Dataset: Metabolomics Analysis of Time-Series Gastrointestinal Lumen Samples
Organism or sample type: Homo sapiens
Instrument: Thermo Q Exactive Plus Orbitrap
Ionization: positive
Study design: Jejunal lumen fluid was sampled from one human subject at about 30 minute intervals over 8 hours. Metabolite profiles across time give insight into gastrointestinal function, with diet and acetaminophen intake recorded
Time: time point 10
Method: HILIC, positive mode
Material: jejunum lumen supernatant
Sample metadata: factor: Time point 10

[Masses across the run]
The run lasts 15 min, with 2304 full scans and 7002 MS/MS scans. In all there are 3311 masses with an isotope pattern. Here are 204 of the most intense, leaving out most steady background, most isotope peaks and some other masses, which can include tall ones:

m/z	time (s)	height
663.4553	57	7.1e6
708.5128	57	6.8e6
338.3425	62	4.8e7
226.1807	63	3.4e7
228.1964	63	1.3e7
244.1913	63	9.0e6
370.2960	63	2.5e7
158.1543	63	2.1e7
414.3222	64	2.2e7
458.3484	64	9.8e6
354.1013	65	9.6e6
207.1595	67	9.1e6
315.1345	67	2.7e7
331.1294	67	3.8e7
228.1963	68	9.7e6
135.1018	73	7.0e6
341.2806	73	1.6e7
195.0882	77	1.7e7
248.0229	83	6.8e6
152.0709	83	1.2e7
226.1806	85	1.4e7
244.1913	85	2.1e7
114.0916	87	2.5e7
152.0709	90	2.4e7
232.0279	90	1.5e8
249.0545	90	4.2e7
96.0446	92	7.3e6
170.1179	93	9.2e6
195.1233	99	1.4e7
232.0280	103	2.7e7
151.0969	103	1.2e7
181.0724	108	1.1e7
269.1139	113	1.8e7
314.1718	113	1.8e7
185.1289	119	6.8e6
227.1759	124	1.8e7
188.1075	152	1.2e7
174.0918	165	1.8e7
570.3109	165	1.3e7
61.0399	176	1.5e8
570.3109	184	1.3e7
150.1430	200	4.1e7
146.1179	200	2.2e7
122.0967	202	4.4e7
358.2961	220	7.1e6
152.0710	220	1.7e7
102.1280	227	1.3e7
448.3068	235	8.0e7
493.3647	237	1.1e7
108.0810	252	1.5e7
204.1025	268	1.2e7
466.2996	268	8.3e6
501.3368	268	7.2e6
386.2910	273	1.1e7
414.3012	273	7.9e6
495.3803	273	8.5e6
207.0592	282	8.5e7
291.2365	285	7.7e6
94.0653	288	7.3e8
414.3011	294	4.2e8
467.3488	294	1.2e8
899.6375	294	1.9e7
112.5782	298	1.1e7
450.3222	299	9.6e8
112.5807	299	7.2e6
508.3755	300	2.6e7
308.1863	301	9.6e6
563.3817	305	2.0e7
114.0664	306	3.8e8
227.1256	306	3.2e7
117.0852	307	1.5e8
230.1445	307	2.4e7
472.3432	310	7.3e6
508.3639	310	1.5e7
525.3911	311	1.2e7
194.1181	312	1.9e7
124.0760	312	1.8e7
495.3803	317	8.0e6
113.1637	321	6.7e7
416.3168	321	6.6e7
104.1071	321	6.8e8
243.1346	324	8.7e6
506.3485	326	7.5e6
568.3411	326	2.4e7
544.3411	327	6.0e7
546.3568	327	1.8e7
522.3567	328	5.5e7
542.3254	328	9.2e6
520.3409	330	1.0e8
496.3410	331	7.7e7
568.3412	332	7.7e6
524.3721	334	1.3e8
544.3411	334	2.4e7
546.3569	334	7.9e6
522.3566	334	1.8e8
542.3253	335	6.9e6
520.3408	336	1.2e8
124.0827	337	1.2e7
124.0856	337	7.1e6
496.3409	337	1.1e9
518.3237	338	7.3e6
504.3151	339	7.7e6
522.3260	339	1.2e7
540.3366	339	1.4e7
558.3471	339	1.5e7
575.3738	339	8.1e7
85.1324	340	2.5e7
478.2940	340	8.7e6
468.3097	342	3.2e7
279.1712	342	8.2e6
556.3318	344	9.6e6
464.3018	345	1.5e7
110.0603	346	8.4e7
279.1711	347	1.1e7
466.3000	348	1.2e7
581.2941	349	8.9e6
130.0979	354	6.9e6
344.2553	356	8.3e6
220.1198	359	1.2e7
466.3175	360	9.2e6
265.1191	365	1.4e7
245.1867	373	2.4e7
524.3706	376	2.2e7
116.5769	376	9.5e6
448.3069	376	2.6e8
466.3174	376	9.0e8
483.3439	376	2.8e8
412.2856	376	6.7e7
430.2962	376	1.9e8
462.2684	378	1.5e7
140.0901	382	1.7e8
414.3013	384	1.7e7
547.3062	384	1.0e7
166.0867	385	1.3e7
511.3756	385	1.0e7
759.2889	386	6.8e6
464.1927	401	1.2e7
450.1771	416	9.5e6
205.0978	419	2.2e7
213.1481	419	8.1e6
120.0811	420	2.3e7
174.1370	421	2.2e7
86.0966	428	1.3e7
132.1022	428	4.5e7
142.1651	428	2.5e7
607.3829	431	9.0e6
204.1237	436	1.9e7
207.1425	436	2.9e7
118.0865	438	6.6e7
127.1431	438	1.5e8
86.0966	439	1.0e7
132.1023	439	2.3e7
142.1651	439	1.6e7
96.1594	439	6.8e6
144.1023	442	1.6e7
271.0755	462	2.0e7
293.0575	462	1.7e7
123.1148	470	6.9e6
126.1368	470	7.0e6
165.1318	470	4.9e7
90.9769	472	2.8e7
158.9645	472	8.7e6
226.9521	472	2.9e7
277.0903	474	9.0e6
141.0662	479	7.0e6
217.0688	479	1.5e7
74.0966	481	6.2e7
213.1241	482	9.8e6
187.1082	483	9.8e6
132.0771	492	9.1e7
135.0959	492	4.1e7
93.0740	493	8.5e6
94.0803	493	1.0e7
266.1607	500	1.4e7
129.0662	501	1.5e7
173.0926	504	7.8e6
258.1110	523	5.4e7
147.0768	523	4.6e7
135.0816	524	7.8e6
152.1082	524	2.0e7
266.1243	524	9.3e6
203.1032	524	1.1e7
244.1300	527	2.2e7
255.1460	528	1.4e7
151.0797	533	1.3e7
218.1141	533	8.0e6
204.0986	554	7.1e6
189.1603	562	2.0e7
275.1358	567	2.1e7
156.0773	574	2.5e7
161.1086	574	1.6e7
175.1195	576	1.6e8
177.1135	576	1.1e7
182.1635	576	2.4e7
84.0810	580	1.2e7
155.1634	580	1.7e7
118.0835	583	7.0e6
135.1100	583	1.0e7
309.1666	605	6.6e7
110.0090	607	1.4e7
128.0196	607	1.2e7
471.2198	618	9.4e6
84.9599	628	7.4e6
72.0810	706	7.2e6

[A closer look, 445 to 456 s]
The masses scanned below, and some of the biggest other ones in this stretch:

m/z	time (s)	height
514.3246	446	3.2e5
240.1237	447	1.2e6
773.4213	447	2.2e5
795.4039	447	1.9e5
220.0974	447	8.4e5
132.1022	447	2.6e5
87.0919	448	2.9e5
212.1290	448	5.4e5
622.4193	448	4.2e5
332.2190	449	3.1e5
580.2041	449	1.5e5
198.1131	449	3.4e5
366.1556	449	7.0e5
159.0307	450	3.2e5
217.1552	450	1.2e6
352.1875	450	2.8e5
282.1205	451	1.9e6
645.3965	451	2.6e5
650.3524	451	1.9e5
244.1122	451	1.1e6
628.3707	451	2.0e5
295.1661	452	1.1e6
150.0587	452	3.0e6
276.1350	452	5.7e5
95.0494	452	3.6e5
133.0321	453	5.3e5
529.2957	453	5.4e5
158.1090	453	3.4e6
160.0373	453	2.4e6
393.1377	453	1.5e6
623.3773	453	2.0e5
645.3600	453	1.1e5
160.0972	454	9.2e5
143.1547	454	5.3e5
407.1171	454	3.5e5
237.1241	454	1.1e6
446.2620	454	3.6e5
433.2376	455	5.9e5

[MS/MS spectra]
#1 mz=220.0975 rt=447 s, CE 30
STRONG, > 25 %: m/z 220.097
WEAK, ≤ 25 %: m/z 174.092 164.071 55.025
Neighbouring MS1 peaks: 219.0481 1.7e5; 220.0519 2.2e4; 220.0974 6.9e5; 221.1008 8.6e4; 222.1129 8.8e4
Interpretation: Ion formula C12H14NO3+; adduct and structure open. Estimated probability 1.00.
Assigned peaks:
- 220.097 C12H14NO3+ (precursor)
- 174.092 C11H12NO+
- 164.071 C9H10NO2+

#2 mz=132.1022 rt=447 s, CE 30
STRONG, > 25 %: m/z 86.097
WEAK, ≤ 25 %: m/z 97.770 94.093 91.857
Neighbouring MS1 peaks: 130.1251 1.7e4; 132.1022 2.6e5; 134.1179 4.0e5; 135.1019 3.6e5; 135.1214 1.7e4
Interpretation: C6H14NO2+; most likely C6H13NO2 as [M+H]+. No structure assigned. Estimated probability 0.82. Class: Carboxylic acids and derivatives. This scan alone may not settle the call.
Assigned peaks:
- 86.097 C5H12N+
Possible structures for C6H13NO2 [M+H]+ (probability):
- 25% Isoleucine, CCC(C)C(N)C(=O)O
- 7% Leucine, CC(C)CC(N)C(=O)O
- 68% none of these

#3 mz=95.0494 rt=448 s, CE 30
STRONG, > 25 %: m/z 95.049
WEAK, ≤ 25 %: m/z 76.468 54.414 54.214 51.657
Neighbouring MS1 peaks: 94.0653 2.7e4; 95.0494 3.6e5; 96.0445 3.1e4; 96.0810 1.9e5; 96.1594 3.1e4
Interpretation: Ion formula probably C6H7O+. This scan alone may not settle the call.

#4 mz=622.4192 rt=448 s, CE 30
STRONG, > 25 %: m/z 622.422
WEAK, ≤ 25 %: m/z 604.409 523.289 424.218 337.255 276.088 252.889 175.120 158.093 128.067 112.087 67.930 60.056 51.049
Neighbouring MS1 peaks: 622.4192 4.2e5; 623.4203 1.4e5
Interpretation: [M+H]+ of C32H55N5O7; a weak lead is CC(CCC(=O)NCC(=O)NC(CCCN=C(N)N)C(=O)O)C1CCC2C3C(O)CC4CC(O)CCC4(C)C3CC(O)C12C or something close to it. Estimated probability 0.52. Class: Steroids and steroid derivatives.
Assigned peaks:
- 622.422 C32H56N5O7+ (precursor)
- 604.409 C32H54N5O6+
- 175.120 C6H15N4O2+
- 158.093 C6H12N3O2+
- 112.087 C5H10N3+
Possible structures for C32H55N5O7 [M+H]+ (probability):
- 27% CC(CCC(=O)NCC(=O)NC(CCCN=C(N)N)C(=O)O)C1CCC2C3C(O)CC4CC(O)CCC4(C)C3CC(O)C12C
- 6% CC(CCC(=O)NCC(=O)NC(N)=NCCCC(N)C(=O)O)C1CCC2C3C(O)CC4CC(O)CCC4(C)C3CC(O)C12C
- 4% CC(CCC(=O)NCC(=O)O)C1CCC2C3C(O)CC4CC(O)CCC4(C)C3CC(NC(CCCNC(=N)N)C(=O)O)C12C (in silico)
- 63% none of these

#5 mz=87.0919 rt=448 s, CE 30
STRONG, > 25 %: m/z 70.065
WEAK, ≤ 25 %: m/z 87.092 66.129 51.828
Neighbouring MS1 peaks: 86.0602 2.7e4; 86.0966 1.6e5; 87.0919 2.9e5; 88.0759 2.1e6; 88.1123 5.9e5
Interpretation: C4H11N2+; most likely C4H10N2 as [M+H]+. No structure assigned. This scan alone may not settle the call. Estimated probability 0.82.
Assigned peaks:
- 87.092 C4H11N2+ (precursor)
- 70.065 C4H8N+
Possible structures for C4H10N2 [M+H]+ (probability):
- 11% 2-methylcyclopropane-1,1-diamine, CC1CC1(N)N
- 6% 1-imino-2-methylpropan-2-amine, CC(C)(N)C=N
- 4% 3-iminobutan-2-amine, CC(=N)C(C)N
- 3% cyclopropylmethanediamine, NC(N)C1CC1
- 76% none of these

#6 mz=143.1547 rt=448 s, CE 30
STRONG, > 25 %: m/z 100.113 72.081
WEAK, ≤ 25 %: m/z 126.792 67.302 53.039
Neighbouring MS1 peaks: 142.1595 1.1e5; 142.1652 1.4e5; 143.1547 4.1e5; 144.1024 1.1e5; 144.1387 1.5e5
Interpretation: C8H19N2+; most likely C8H18N2 as [M+H]+. No structure assigned. Estimated probability 0.90.
Assigned peaks:
- 100.113 C6H14N+
- 72.081 C4H10N+
- 53.039 C4H5+

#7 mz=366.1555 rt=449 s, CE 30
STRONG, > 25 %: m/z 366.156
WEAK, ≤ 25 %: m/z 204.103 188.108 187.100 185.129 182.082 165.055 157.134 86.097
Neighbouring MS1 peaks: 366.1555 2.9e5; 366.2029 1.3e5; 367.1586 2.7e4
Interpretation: Ion formula probably C18H24NO7+. Estimated probability 0.72.
Assigned peaks:
- 366.156 C18H24NO7+ (precursor)
- 204.103 C12H14NO2+
- 188.108 C12H14NO+
- 182.082 C9H12NO3+
- 86.097 C5H12N+

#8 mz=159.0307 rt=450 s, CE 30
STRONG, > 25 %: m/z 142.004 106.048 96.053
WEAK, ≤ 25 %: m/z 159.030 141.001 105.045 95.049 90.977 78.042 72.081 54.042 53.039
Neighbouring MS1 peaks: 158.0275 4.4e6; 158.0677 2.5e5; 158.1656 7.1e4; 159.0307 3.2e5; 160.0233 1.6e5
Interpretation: Losses from the precursor: NH3 to 142.004. Fragments with one fitting formula: 95.049 C6H7O+, 53.039 C4H5+. Formula: undetermined. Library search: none.

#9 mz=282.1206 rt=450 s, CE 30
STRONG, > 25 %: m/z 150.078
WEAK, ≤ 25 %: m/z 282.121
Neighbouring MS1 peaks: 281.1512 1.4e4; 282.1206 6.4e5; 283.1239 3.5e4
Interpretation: Ion formula probably C11H16N5O4+. Estimated probability 0.73.
Assigned peaks:
- 282.121 C11H16N5O4+ (precursor)
- 150.078 C6H8N5+

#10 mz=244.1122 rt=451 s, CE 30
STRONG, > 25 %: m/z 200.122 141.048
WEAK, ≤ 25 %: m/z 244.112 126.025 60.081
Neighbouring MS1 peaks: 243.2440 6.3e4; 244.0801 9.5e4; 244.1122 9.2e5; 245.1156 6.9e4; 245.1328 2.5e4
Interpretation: Ion formula C10H18N3O2S+; adduct and structure open. Estimated probability 1.00. Class: Carboxylic acids and derivatives.
Assigned peaks:
- 244.112 C10H18N3O2S+ (precursor)
- 200.122 C9H18N3S+
- 141.048 C6H9N2S+
- 60.081 C3H10N+

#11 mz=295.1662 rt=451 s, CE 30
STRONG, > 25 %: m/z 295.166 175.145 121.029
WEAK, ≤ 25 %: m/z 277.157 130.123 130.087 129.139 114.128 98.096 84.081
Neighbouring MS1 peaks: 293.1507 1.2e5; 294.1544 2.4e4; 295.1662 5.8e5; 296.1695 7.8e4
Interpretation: Ion formula C15H23N2O4+; adduct and structure open. May be an in-source fragment. Estimated probability 1.00.
Assigned peaks:
- 295.166 C15H23N2O4+ (precursor)
- 175.145 C8H19N2O2+
- 130.123 C7H16NO+
- 130.087 C6H12NO2+
- 129.139 C7H17N2+
- 121.029 C7H5O2+
- 114.128 C7H16N+
- 98.096 C6H12N+
- 84.081 C5H10N+

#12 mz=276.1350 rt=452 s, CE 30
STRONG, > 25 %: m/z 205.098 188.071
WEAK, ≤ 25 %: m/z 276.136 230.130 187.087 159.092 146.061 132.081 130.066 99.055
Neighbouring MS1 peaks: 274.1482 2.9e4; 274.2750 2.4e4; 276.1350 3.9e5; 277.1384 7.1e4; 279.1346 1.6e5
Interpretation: Likely Alanyl-tryptophan, CC(N)C(=O)NC(Cc1c[nH]c2ccccc12)C(=O)O or a close isomer (C14H17N3O3, [M+H]+). Estimated probability 0.74. Class: Carboxylic acids and derivatives.
Assigned peaks:
- 276.136 C14H18N3O3+ (precursor)
- 230.130 C13H16N3O+
- 205.098 C11H13N2O2+
- 188.071 C11H10NO2+
- 187.087 C11H11N2O+
- 159.092 C10H11N2+
- 146.061 C9H8NO+
- 132.081 C9H10N+
- 130.066 C9H8N+
- 99.055 C4H7N2O+

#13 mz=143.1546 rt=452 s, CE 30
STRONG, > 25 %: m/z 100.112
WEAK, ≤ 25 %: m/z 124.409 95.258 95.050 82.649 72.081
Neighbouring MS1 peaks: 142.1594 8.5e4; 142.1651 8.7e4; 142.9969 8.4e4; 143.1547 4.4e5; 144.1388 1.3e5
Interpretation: Ion formula C8H19N2+; adduct and structure open. Estimated probability 0.99.
Assigned peaks:
- 100.112 C6H14N+
- 72.081 C4H10N+

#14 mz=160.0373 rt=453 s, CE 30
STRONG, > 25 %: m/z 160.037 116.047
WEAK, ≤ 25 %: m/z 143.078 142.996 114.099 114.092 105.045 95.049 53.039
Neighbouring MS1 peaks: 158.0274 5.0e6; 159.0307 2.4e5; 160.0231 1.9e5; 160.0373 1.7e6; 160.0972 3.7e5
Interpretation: Likely phenylcarbamic acid, O=C(O)Nc1ccccc1 (C7H7NO2, [M+Na]+). Estimated probability 0.72.
Assigned peaks:
- 160.037 C7H7NNaO2+ (precursor)
- 116.047 C6H7NNa+
- 95.049 C6H7O+
- 53.039 C4H5+
Possible structures for C7H7NO2 [M+Na]+ (probability):
- 72% phenylcarbamic acid, O=C(O)Nc1ccccc1
- 28% none of these

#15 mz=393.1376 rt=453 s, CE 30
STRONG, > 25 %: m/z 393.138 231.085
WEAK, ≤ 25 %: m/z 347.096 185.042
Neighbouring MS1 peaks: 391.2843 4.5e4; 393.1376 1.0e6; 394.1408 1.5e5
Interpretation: C14H26NaO11+; most likely C14H26O11 as [M+Na]+. No structure assigned. Estimated probability 0.99. Class: Organooxygen compounds.
Assigned peaks:
- 393.138 C14H26NaO11+ (precursor)
- 347.096 C12H20NaO10+
- 231.085 C8H16NaO6+
- 185.042 C6H10NaO5+
Possible structures for C14H26O11 [M+Na]+ (probability):
- 14% CCOC1OC(CO)C(O)C(O)C1OC1OC(CO)C(O)C(O)C1O
- 8% CCOC1(COC2(CO)OC(CO)C(O)C2O)OC(CO)C(O)C1O
- 78% none of these

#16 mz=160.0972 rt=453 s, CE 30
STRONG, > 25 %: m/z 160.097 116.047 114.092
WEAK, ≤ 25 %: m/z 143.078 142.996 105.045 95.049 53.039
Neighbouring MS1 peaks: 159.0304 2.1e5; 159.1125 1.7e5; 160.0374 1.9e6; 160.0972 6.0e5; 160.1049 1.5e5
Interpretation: C7H14NO3+; most likely C7H13NO3 as [M+H]+. No structure assigned. Estimated probability 0.72. The spectrum may be mixed.
Assigned peaks:
- 160.097 C7H14NO3+ (precursor)
- 114.092 C6H12NO+
- 95.049 C6H7O+
- 53.039 C4H5+

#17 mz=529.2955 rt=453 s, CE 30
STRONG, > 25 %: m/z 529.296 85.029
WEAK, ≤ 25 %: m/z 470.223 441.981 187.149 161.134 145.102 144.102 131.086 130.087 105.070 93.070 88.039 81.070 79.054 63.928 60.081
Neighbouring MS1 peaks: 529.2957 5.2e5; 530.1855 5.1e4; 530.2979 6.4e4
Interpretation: Tentative formulas, best first: C26H45N2O7S+, score 0.72. Under C26H45N2O7S+: fragment formulas: 470.223 C23H36NO7S+, 187.149 C14H19+, 161.134 C12H17+, 145.102 C11H13+, 144.102 C7H14NO2+, 131.086 C10H11+, 130.087 C6H12NO2+, 105.070 C8H9+, 93.070 C7H9+, 88.039 C3H6NO2+, 85.029 C4H5O2+, 81.070 C6H9+, 79.054 C6H7+, 60.081 C3H10N+. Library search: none.

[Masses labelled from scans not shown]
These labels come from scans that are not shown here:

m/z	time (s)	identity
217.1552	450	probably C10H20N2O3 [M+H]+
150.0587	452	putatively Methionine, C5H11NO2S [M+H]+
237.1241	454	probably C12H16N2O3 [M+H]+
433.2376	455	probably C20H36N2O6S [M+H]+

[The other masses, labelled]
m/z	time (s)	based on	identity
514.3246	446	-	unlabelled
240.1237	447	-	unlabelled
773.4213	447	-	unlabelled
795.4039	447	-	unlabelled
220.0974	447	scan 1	C12H14NO3+
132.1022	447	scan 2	probably C6H13NO2 [M+H]+
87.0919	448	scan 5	probably C4H10N2 [M+H]+
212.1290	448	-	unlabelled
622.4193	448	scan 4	tentatively CC(CCC(=O)NCC(=O)NC(CCCN=C(N)N)C(=O)O)C1CCC2C3C(O)CC4CC(O)CCC4(C)C3CC(O)C12C or an isomer, C32H55N5O7 [M+H]+
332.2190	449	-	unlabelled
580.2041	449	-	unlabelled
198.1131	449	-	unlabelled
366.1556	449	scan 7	tentatively C18H24NO7+
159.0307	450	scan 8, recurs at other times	unlabelled (perhaps background, or a peak's tail)
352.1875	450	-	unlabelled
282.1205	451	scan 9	tentatively C11H16N5O4+
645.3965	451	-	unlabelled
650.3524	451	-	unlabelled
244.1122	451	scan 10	C10H18N3O2S+
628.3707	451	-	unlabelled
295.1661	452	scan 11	C15H23N2O4+
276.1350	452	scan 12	likely Alanyl-tryptophan or an isomer, C14H17N3O3 [M+H]+
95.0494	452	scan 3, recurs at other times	tentatively C6H7O+ (perhaps background, or a peak's tail)
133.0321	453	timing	probably [M+H-NH3]+ of the molecule that gives 150.0587 (putatively Methionine)
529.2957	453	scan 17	unlabelled
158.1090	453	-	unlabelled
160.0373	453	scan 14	likely phenylcarbamic acid, C7H7NO2 [M+Na]+
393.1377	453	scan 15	probably C14H26O11 [M+Na]+
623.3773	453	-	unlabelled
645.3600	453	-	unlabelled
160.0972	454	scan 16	probably C7H13NO3 [M+H]+ (the spectrum may be mixed)
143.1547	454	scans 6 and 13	probably C8H18N2 [M+H]+
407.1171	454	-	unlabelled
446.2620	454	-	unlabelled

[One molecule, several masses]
- At 452 s, 2 masses probably come from one molecule, putatively Methionine (C5H11NO2S): 150.0587 [M+H]+ and 133.0321 [M+H-NH3]+.